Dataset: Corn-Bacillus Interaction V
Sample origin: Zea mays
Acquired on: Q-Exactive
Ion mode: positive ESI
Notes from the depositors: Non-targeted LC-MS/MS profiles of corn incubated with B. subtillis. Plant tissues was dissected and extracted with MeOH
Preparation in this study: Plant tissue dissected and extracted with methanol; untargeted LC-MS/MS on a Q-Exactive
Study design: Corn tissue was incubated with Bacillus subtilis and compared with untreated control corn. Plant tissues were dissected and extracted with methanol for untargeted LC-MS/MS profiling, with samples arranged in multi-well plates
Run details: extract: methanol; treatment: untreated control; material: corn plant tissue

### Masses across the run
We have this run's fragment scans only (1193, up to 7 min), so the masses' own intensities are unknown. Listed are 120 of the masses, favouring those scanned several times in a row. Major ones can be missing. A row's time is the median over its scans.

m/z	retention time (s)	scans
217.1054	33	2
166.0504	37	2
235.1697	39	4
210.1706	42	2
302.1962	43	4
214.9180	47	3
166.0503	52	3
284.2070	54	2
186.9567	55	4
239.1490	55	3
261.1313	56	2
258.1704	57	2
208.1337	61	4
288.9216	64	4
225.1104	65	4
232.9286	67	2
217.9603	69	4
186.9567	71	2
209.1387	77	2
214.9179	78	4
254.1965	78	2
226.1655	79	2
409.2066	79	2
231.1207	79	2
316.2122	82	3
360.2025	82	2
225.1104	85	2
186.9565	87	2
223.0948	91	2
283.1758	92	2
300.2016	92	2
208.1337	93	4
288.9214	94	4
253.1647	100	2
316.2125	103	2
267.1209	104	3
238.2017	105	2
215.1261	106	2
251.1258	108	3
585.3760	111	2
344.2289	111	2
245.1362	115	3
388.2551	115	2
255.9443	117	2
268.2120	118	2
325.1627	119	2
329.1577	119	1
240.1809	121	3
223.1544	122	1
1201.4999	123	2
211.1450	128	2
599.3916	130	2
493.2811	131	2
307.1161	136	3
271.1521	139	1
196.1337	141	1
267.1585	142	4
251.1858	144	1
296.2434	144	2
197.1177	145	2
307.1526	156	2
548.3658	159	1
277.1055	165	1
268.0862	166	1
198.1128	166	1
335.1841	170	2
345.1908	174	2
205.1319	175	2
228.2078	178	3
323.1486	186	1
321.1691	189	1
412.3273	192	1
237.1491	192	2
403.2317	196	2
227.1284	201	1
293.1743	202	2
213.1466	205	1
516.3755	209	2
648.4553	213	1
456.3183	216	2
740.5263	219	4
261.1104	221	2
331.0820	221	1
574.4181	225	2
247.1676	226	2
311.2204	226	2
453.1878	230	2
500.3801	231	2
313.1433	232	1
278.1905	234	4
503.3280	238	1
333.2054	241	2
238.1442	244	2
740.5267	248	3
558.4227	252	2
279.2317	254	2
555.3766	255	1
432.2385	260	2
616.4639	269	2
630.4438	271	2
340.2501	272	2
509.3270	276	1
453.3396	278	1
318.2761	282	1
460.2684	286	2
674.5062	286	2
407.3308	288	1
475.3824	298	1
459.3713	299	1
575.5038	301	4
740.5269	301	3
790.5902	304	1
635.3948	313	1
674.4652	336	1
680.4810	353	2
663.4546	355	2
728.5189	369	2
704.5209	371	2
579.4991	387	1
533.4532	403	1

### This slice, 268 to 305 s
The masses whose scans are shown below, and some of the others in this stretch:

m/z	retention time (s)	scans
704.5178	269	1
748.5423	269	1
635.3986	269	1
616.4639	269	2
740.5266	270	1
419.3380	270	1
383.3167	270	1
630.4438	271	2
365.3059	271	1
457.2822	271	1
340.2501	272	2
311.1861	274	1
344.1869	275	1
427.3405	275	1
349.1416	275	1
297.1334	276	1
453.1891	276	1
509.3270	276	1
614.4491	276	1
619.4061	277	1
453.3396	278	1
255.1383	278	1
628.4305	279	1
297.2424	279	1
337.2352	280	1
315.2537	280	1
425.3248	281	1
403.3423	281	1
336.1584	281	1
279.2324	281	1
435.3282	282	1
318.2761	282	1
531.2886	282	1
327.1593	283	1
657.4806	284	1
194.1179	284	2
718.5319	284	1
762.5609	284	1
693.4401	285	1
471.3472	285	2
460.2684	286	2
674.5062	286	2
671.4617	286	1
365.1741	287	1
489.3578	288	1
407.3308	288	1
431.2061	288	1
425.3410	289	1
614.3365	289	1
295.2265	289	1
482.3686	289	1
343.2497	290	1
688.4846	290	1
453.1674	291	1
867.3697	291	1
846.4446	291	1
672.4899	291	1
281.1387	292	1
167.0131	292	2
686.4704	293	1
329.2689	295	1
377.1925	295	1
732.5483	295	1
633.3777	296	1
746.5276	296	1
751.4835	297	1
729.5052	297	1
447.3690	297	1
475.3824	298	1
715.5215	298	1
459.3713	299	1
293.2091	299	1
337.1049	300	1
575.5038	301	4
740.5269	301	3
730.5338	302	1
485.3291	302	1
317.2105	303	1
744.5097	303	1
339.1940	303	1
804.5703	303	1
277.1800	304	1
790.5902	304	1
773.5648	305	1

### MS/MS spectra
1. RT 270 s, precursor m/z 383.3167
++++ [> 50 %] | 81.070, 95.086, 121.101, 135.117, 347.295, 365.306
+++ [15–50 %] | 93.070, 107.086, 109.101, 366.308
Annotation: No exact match. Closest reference: 8-hydroxy-8-(3-octyloxiran-2-yl)octanoic acid, CCCCCCCCC1OC1C(O)CCCCCCC(=O)O ([M+H]+ 315.2530), shifted by +68.0626 (+C5H8). Ion C23H43O4+, neutral C23H42O4. The link is tentative.
Peaks:
  81.070 C6H9+
  93.070 C7H9+
  95.086 C7H11+
  107.086 C8H11+
  109.101 C8H13+
  121.101 C9H13+
  135.117 C10H15+
  347.295 C23H39O2+

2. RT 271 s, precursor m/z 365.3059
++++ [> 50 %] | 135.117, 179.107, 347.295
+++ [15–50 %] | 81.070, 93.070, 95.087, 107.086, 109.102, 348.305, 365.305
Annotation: Comes out with scan 1, and together they fit one molecule, C23H42O4, as [M+H]+ there and [M+H-H2O]+ here. The ion is then C23H41O3+.
Peaks:
  81.070 C6H9+
  93.070 C7H9+
  95.087 C7H11+
  107.086 C8H11+
  109.102 C8H13+
  135.117 C10H15+
  179.107 C11H15O2+
  347.295 C23H39O2+
  348.305 C23H40O2+•
  365.305 C23H41O3+ (precursor)

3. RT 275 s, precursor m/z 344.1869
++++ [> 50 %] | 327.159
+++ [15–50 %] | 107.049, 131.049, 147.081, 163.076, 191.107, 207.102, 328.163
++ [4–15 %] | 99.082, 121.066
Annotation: Likely formula C20H22O4 ([M+NH4]+, ion C20H26NO4+). (p = 0.94).
Peaks:
  99.082 C6H11O+
  107.049 C7H7O+
  131.049 C9H7O+
  147.081 C10H11O+
  163.076 C10H11O2+
  191.107 C12H15O2+
  207.102 C12H15O3+
  327.159 C20H23O4+

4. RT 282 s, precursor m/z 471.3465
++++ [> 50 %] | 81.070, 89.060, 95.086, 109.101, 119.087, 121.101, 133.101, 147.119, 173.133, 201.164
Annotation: Ion formula C30H47O4+; adduct and structure open. (p = 0.97).
Peaks:
  81.070 C6H9+
  95.086 C7H11+
  109.101 C8H13+
  121.101 C9H13+
  133.101 C10H13+
  173.133 C13H17+
  201.164 C15H21+

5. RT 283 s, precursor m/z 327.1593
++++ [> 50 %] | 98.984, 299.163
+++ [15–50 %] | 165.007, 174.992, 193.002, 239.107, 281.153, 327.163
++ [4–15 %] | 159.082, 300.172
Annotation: Best ion formula, uncertain: C20H23O4+. Much of the strong signal is not assigned to this ion.

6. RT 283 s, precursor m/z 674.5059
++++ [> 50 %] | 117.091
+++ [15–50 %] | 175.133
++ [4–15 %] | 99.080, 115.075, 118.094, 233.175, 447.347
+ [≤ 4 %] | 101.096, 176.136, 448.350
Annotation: [M+NH4]+ of C33H68O12, probably PPG (11), CC(O)COC(C)COC(C)COC(C)COC(C)COC(C)COC(C)COC(C)COC(C)COC(C)COC(C)CO. (p = 0.71).
Ranked candidates for C33H68O12 [M+NH4]+:
  0.71 PPG (11), CC(O)COC(C)COC(C)COC(C)COC(C)COC(C)COC(C)COC(C)COC(C)COC(C)COC(C)CO
  0.29 not listed
Peaks:
  99.080 C6H11O+
  115.075 C6H11O2+
  117.091 C6H13O2+
  175.133 C9H19O3+
  233.175 C12H25O4+

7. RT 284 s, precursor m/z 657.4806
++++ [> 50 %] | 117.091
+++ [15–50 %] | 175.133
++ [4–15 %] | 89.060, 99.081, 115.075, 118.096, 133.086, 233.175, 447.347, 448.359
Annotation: Appears at about the same time as scan 6, and together they fit one molecule, C33H68O12, as [M+NH4]+ there and [M+H]+ here. [M+H]+ of C33H68O12, probably PPG (11), CC(O)COC(C)COC(C)COC(C)COC(C)COC(C)COC(C)COC(C)COC(C)COC(C)COC(C)CO. (p = 0.87).
Ranked candidates for C33H68O12 [M+H]+:
  0.87 PPG (11), CC(O)COC(C)COC(C)COC(C)COC(C)COC(C)COC(C)COC(C)COC(C)COC(C)COC(C)CO
  0.13 not listed
Peaks:
  89.060 C4H9O2+
  99.081 C6H11O+
  115.075 C6H11O2+
  117.091 C6H13O2+
  133.086 C6H13O3+
  175.133 C9H19O3+
  233.175 C12H25O4+

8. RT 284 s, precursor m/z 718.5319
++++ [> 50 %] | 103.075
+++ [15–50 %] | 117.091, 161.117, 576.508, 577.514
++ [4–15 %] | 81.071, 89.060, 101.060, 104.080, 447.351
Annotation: Likely formula C35H72O13 ([M+NH4]+, ion C35H76NO13+). A better scan would help confirm this. (p = 0.84).
Ranked candidates for C35H72O13 [M+NH4]+:
  0.10 CC(O)COC(C)COC(C)COC(C)COC(C)COC(C)COC(C)COC(C)COC(C)COC(C)COC(C)COCCO (in silico)
  0.04 CC(CO)OCC(C)OCC(C)OCC(C)OCC(C)OCC(C)OCC(C)OCC(C)OCC(C)OCC(C)OCC(C)OCCO (in silico)
  0.86 not listed
Peaks:
  81.071 C6H9+
  89.060 C4H9O2+
  101.060 C5H9O2+
  103.075 C5H11O2+
  117.091 C6H13O2+
  161.117 C8H17O3+

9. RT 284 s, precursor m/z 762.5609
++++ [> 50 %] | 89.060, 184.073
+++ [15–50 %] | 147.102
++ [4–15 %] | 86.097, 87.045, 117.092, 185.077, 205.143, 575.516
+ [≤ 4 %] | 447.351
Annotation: By mass alone: 89.060 C4H9O2+, 87.045 C4H7O2+, 86.097 C5H12N+.

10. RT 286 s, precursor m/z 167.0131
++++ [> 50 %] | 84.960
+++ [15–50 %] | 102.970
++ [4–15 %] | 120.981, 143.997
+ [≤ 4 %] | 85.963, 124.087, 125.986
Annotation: Likely inorganic or metal-containing ion. (p = 0.80)

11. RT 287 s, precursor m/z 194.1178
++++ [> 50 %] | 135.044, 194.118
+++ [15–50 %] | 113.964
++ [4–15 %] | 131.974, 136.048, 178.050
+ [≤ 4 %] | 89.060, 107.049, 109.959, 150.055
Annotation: Best ion formula, uncertain: C11H16NO2+. (p = 0.79).
Peaks:
  107.049 C7H7O+
  135.044 C8H7O2+
  150.055 C8H8NO2+
  194.118 C11H16NO2+ (precursor)

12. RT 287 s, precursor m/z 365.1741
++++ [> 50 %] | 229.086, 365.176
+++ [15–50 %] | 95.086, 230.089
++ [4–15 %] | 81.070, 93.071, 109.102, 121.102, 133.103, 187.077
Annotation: By mass alone: 121.102 C9H13+, 109.102 C8H13+, 95.086 C7H11+, 93.071 C7H9+, 81.070 C6H9+.

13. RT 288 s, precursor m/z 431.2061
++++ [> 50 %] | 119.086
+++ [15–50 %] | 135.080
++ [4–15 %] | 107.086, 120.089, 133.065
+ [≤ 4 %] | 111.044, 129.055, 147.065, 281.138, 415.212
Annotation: Best ion formula, uncertain: C24H31O7+. (p = 0.58).
Peaks:
  107.086 C8H11+
  119.086 C9H11+
  133.065 C9H9O+
  135.080 C9H11O+

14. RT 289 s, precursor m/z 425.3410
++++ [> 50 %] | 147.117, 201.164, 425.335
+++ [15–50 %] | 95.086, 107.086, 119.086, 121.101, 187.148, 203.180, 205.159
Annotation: Candidate ion formulas, none certain: C29H45O2+ 0.87; C24H45N2O4+ 0.09. Assuming C29H45O2+: fragment formulas: 205.159 C14H21O+, 203.180 C15H23+, 201.164 C15H21+, 187.148 C14H19+, 147.117 C11H15+, 121.101 C9H13+, 119.086 C9H11+, 107.086 C8H11+, 95.086 C7H11+.

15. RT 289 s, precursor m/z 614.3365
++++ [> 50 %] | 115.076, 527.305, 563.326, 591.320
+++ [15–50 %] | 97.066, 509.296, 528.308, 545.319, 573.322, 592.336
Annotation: By mass alone: 97.066 C6H9O+.

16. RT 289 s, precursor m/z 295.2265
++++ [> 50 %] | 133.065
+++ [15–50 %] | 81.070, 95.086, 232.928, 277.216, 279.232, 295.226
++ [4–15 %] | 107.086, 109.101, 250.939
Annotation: Likely formula C18H30O3 ([M+H]+, ion C18H31O3+). (p = 0.85).
Peaks:
  81.070 C6H9+
  95.086 C7H11+
  107.086 C8H11+
  109.101 C8H13+
  133.065 C9H9O+
  277.216 C18H29O2+
  295.226 C18H31O3+ (precursor)

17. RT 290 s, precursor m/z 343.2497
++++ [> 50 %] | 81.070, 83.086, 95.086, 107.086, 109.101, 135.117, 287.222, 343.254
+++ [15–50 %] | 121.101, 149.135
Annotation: By mass alone: 135.117 C10H15+, 121.101 C9H13+, 109.101 C8H13+, 107.086 C8H11+, 95.086 C7H11+, 83.086 C6H11+, 81.070 C6H9+.

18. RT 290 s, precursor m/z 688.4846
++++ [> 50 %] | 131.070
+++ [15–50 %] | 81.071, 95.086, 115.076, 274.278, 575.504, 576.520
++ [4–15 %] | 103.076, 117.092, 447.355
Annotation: Likely formula C33H66O13 ([M+NH4]+, ion C33H70NO13+). A better scan would help confirm this. (p = 0.88).
Ranked candidates for C33H66O13 [M+NH4]+:
  0.10 CC(O)COC(C)COC(C)COC(C)COC(C)COC(C)COC(C)COC(C)COC(C)COC(C)COC(C)C(=O)O (in silico)
  0.05 CC(O)COC(C)COC(C)COC(C)COC(C)COC(C)COC(C)COC(C)COC(C)COC(C)COCCC(=O)O
  0.85 not listed
Peaks:
  81.071 C6H9+
  95.086 C7H11+
  103.076 C5H11O2+
  115.076 C6H11O2+
  117.092 C6H13O2+
  131.070 C6H11O3+

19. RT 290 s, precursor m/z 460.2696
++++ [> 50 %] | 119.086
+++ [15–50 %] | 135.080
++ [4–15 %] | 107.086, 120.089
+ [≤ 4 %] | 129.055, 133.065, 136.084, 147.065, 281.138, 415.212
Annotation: Best ion formula, uncertain: C26H38NO6+. A better scan would help confirm this. (p = 0.78).
Peaks:
  107.086 C8H11+
  119.086 C9H11+
  135.080 C9H11O+

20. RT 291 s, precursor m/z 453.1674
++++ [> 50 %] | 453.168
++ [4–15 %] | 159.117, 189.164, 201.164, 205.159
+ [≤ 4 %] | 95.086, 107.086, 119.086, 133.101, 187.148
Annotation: By mass alone: 159.117 C12H15+, 133.101 C10H13+, 119.086 C9H11+, 107.086 C8H11+, 95.086 C7H11+. Candidate ion formulas, none certain: C22H30O8P+ 0.30.

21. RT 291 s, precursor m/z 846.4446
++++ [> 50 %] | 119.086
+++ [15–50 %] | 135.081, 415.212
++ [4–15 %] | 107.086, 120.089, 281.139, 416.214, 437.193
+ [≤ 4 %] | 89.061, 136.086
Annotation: Best ion formula, uncertain: C48H64NO12+. This ion alone may not settle the call. (p = 0.75).
Peaks:
  107.086 C8H11+
  119.086 C9H11+
  135.081 C9H11O+
  281.139 C15H21O5+
  415.212 C24H31O6+

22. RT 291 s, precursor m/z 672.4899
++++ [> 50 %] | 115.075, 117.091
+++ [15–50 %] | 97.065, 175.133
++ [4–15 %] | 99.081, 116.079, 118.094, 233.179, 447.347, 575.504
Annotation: Likely formula C33H66O12 ([M+NH4]+, ion C33H70NO12+). (p = 0.84).
Ranked candidates for C33H66O12 [M+NH4]+:
  0.13 CC(O)COC(C)COC(C)COC(C)COC(C)COC(C)COC(C)COC(C)COC(C)COC(C)COCC1CO1 (in silico)
  0.87 not listed
Peaks:
  97.065 C6H9O+
  99.081 C6H11O+
  115.075 C6H11O2+
  117.091 C6H13O2+
  175.133 C9H19O3+
  233.179 C15H23NO+•

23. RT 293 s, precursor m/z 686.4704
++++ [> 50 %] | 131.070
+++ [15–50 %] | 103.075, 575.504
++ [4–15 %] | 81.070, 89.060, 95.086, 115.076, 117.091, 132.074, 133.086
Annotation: By mass alone: 95.086 C7H11+, 89.060 C4H9O2+, 81.070 C6H9+.

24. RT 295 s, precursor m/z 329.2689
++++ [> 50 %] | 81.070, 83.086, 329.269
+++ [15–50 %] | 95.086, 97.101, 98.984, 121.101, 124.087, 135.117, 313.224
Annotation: Ion formula C19H37O4+; adduct and structure open. (p = 0.99).
Peaks:
  81.070 C6H9+
  83.086 C6H11+
  95.086 C7H11+
  97.101 C7H13+
  121.101 C9H13+
  135.117 C10H15+
  329.269 C19H37O4+ (precursor)

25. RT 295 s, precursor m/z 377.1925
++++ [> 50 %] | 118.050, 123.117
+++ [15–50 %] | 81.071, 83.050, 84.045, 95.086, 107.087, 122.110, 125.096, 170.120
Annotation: By mass alone: 123.117 C9H15+, 118.050 C4H8NO3+, 107.087 C8H11+, 95.086 C7H11+, 84.045 C4H6NO+, 83.050 C5H7O+, 81.071 C6H9+. Candidate ion formulas, none certain: C16H29N2O8+ 0.30.

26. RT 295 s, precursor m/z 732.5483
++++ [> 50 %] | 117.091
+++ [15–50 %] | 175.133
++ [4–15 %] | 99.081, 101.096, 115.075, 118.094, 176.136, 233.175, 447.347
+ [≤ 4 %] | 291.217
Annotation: Tentatively PPG (12), CC(O)COC(C)COC(C)COC(C)COC(C)COC(C)COC(C)COC(C)COC(C)COC(C)COC(C)COC(C)CO (C36H74O13, [M+NH4]+). (p = 0.68). Likely class: Organooxygen compounds.
Ranked candidates for C36H74O13 [M+NH4]+:
  0.68 PPG (12), CC(O)COC(C)COC(C)COC(C)COC(C)COC(C)COC(C)COC(C)COC(C)COC(C)COC(C)COC(C)CO
  0.05 OCCCOCCCOCCCOCCCOCCCOCCCOCCCOCCCOCCCOCCCOCCCOCCCO
  0.27 not listed
Peaks:
  99.081 C6H11O+
  101.096 C6H13O+
  115.075 C6H11O2+
  117.091 C6H13O2+
  175.133 C9H19O3+
  233.175 C12H25O4+

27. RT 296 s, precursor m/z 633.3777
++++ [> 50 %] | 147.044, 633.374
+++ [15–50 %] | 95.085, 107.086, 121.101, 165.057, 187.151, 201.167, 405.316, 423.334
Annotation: Ion formula C39H53O7+; adduct and structure open. A better scan would help confirm this.

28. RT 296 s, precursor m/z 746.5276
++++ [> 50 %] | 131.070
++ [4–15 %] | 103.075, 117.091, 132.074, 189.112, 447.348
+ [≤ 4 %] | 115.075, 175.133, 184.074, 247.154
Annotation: Likely formula C36H72O14 ([M+NH4]+, ion C36H76NO14+). (p = 0.74).
Ranked candidates for C36H72O14 [M+NH4]+:
  0.10 CC(O)COC(C)COC(C)COC(C)COC(C)COC(C)COC(C)COC(C)COC(C)COC(C)COC(C)COC(C)C(=O)O (in silico)
  0.05 CC(O)COC(C)COC(C)COC(C)COC(C)COC(C)COC(C)COC(C)COC(C)COC(C)COC(C)COCCC(=O)O
  0.85 not listed
Peaks:
  103.075 C5H11O2+
  117.091 C6H13O2+
  131.070 C6H11O3+
  189.112 C9H17O4+

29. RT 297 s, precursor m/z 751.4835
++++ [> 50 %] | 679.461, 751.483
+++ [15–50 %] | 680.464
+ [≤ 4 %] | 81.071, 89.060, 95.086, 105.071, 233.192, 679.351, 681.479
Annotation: Appears at about the same time as scan 28, and together they fit one molecule, C36H72O14, as [M+NH4]+ there and [M+Na]+ here. So this ion is probably C36H72NaO14+.
Peaks:
  681.479 C35H69O12+
  751.483 C36H72NaO14+ (precursor)

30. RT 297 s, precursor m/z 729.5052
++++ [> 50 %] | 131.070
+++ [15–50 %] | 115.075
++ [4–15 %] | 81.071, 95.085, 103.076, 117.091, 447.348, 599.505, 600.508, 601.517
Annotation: Comes out with scan 28, and together they fit one molecule, C36H72O14, as [M+NH4]+ there and [M+H]+ here. The ion is then C36H73O14+.
Ranked candidates for C36H72O14 [M+H]+:
  0.06 CC(O)COC(C)COC(C)COC(C)COC(C)COC(C)COC(C)COC(C)COC(C)COC(C)COC(C)COCCC(=O)O
  0.04 CC(O)COC(C)COC(C)COC(C)COC(C)COC(C)COC(C)COC(C)COC(C)COC(C)COC(C)COC(C)C(=O)O (in silico)
  0.90 not listed
Peaks:
  81.071 C6H9+
  95.085 C7H11+
  103.076 C5H11O2+
  115.075 C6H11O2+
  117.091 C6H13O2+
  131.070 C6H11O3+

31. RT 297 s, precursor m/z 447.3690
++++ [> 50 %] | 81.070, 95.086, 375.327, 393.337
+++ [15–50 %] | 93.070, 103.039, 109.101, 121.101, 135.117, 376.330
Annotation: Likely formula C25H50O6 ([M+H]+, ion C25H51O6+). (p = 0.87).
Peaks:
  81.070 C6H9+
  93.070 C7H9+
  95.086 C7H11+
  103.039 C4H7O3+
  109.101 C8H13+
  121.101 C9H13+
  135.117 C10H15+
  375.327 C25H43O2+
  393.337 C25H45O3+

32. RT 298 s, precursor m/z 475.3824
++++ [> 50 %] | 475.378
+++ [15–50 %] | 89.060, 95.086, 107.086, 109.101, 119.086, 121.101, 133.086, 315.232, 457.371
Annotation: Precursor loses H2O to 457.371. By mass alone: 121.101 C9H13+, 119.086 C9H11+, 109.101 C8H13+, 107.086 C8H11+, 95.086 C7H11+, 89.060 C4H9O2+.

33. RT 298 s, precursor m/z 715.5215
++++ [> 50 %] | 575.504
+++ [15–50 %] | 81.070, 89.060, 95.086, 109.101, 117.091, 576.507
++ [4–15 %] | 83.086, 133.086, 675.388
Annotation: Ion formula C36H75O13+; adduct and structure open. A better scan would help confirm this.

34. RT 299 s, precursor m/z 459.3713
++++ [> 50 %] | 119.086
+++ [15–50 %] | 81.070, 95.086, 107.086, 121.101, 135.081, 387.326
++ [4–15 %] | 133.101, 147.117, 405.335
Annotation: By mass alone: 147.117 C11H15+, 133.101 C10H13+, 121.101 C9H13+, 119.086 C9H11+, 107.086 C8H11+, 95.086 C7H11+, 81.070 C6H9+. Candidate ion formulas, none certain: C26H51O6+ 0.15.

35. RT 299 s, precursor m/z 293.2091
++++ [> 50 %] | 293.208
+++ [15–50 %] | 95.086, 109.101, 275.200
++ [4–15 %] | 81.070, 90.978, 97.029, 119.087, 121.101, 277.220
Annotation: Precursor loses H2O to 275.200. By mass alone: 121.101 C9H13+, 109.101 C8H13+, 95.086 C7H11+, 81.070 C6H9+.

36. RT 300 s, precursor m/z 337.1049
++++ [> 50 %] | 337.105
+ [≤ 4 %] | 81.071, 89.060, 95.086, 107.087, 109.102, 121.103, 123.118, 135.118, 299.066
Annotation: Likely formula C18H18O5 ([M+Na]+, ion C18H18NaO5+). (p = 0.83).
Peaks:
  81.071 C6H9+
  95.086 C7H11+
  107.087 C8H11+
  109.102 C8H13+
  135.118 C10H15+
  337.105 C18H18NaO5+ (precursor)

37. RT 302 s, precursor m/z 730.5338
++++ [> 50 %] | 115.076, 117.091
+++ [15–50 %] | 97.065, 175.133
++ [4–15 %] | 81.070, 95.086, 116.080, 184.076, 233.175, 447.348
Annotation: Best ion formula, uncertain: C40H77NO8P+. A better scan would help confirm this. (p = 0.77).
Peaks:
  81.070 C6H9+
  95.086 C7H11+
  97.065 C6H9O+
  115.076 C6H11O2+
  117.091 C6H13O2+
  175.133 C9H19O3+
  184.076 C12H10NO+
  233.175 C12H25O4+
  447.348 C28H47O4+

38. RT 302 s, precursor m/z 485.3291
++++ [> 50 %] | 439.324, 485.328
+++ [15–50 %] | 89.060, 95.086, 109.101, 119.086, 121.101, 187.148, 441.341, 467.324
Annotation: Likely formula C30H44O5 ([M+H]+, ion C30H45O5+). (p = 0.90).
Peaks:
  95.086 C7H11+
  109.101 C8H13+
  119.086 C9H11+
  121.101 C9H13+
  187.148 C14H19+
  439.324 C29H43O3+
  485.328 C30H45O5+ (precursor)

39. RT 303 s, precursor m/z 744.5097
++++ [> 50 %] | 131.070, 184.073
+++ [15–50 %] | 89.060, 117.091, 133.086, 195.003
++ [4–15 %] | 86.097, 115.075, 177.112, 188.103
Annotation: By mass alone: 89.060 C4H9O2+, 86.097 C5H12N+.

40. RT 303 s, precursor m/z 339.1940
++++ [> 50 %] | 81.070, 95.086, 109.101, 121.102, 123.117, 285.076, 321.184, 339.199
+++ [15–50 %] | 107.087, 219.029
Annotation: Likely formula C20H28O3 ([M+Na]+, ion C20H28NaO3+). (p = 0.94).
Peaks:
  81.070 C6H9+
  95.086 C7H11+
  107.087 C8H11+
  109.101 C8H13+
  121.102 C9H13+
  123.117 C9H15+
  321.184 C20H26NaO2+

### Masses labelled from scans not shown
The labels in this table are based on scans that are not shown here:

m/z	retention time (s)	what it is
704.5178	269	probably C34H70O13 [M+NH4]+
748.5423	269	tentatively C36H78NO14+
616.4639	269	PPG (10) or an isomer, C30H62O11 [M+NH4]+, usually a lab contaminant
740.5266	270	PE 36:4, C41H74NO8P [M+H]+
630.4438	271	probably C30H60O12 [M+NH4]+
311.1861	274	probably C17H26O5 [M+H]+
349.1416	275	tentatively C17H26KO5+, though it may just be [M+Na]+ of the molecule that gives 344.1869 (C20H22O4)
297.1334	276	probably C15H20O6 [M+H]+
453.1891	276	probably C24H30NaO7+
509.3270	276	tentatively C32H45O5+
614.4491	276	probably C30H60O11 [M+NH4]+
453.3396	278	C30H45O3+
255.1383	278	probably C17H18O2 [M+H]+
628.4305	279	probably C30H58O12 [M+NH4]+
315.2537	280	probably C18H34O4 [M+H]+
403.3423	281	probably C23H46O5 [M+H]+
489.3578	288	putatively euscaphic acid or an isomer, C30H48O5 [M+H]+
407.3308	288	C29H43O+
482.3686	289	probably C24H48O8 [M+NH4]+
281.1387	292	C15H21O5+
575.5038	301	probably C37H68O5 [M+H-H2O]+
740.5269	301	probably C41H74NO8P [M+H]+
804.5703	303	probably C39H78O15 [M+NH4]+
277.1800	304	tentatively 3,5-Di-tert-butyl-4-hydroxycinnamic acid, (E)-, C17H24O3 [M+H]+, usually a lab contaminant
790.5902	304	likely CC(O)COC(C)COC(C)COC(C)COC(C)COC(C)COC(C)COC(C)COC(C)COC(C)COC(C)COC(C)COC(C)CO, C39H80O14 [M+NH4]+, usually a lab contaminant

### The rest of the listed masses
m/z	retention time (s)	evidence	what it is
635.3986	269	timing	probably [M+Na]+ of the molecule that gives 630.4438 (C30H60O12)
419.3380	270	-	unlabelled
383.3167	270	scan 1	probably C23H42O4 [M+H]+
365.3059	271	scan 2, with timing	probably [M+H-H2O]+ of the molecule that gives 383.3167 (C23H42O4)
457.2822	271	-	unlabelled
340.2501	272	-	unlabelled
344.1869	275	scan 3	probably C20H22O4 [M+NH4]+
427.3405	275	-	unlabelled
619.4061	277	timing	probably [M+Na]+ of the molecule that gives 614.4491 (C30H60O11)
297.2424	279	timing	probably [M+H-H2O]+ of the molecule that gives 315.2537 (C18H34O4)
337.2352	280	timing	probably [M+Na]+ of the molecule that gives 315.2537 (C18H34O4)
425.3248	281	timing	probably [M+Na]+ of the molecule that gives 403.3423 (C23H46O5)
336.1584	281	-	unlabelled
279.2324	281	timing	probably [M+H-2H2O]+ of the molecule that gives 315.2537 (C18H34O4)
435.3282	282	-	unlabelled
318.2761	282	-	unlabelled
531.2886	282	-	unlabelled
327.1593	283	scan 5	tentatively C20H23O4+ (the spectrum may be mixed)
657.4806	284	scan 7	likely PPG (11), C33H68O12 [M+H]+, usually a lab contaminant
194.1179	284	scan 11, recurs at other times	tentatively C11H16NO2+ (perhaps background, or a peak's tail)
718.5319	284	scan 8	probably C35H72O13 [M+NH4]+
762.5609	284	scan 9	unlabelled
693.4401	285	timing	probably [M+Na]+ of the molecule that gives 688.4846 (C33H66O13)
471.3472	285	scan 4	C30H47O4+
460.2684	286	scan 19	tentatively C26H38NO6+
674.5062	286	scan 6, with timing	probably [M+NH4]+ of the molecule that gives 657.4806 (likely PPG (11)), usually a lab contaminant
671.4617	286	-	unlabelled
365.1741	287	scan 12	unlabelled
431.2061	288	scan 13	tentatively C24H31O7+
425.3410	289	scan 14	unlabelled
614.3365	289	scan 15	unlabelled
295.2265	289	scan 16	probably C18H30O3 [M+H]+
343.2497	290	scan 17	unlabelled
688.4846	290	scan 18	probably C33H66O13 [M+NH4]+
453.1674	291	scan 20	unlabelled
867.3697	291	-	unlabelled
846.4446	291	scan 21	tentatively C48H64NO12+
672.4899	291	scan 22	probably C33H66O12 [M+NH4]+
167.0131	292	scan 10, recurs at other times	probably an inorganic or metal-containing ion (perhaps background, or a peak's tail)
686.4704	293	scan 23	unlabelled
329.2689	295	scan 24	C19H37O4+
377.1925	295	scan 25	unlabelled
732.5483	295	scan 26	tentatively PPG (12), C36H74O13 [M+NH4]+, usually a lab contaminant
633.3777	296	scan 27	probably C39H53O7+
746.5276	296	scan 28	probably C36H72O14 [M+NH4]+
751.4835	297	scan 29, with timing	probably [M+Na]+ of the molecule that gives 746.5276 (C36H72O14)
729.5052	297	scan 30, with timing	probably [M+H]+ of the molecule that gives 746.5276 (C36H72O14)
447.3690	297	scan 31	probably C25H50O6 [M+H]+
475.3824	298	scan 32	unlabelled
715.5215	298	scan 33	probably C36H75O13+
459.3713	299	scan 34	unlabelled
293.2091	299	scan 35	unlabelled
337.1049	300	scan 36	probably C18H18O5 [M+Na]+
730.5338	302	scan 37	tentatively C40H77NO8P+
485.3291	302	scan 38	probably C30H44O5 [M+H]+
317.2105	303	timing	probably [M+H]+ of the molecule that gives 339.1940 (C20H28O3)
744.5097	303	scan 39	unlabelled
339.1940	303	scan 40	probably C20H28O3 [M+Na]+
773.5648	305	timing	probably [M+H]+ of the molecule that gives 790.5902 (C39H80O14), usually a lab contaminant

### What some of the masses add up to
- At 270 s, 2 masses probably come from one molecule, C23H42O4: 383.3167 [M+H]+ and 365.3059 [M+H-H2O]+.
- At 271 s, 2 masses probably come from one molecule, C30H60O12: 630.4438 [M+NH4]+ and 635.3986 [M+Na]+.
- At 276 s, 2 masses probably come from one molecule, C30H60O11: 614.4491 [M+NH4]+ and 619.4061 [M+Na]+.
- At 280 s, 4 masses probably come from one molecule, C18H34O4: 315.2537 [M+H]+, 337.2352 [M+Na]+, 297.2424 [M+H-H2O]+ and 279.2324 [M+H-2H2O]+.
- At 281 s, 2 masses probably come from one molecule, C23H46O5: 403.3423 [M+H]+ and 425.3248 [M+Na]+.
- At 284 s, 2 masses probably come from one molecule, likely PPG (11) (C33H68O12), usually a lab contaminant: 657.4806 [M+H]+ and 674.5062 [M+NH4]+.
- At 290 s, 2 masses probably come from one molecule, C33H66O13: 688.4846 [M+NH4]+ and 693.4401 [M+Na]+.
- At 296 s, 3 masses probably come from one molecule, C36H72O14: 746.5276 [M+NH4]+, 729.5052 [M+H]+ and 751.4835 [M+Na]+.
- At 303 s, 2 masses probably come from one molecule, C20H28O3: 339.1940 [M+Na]+ and 317.2105 [M+H]+.
- At 304 s, 2 masses probably come from one molecule, likely CC(O)COC(C)COC(C)COC(C)COC(C)COC(C)COC(C)COC(C)COC(C)COC(C)COC(C)COC(C)COC(C)CO (C39H80O14), usually a lab contaminant: 790.5902 [M+NH4]+ and 773.5648 [M+H]+.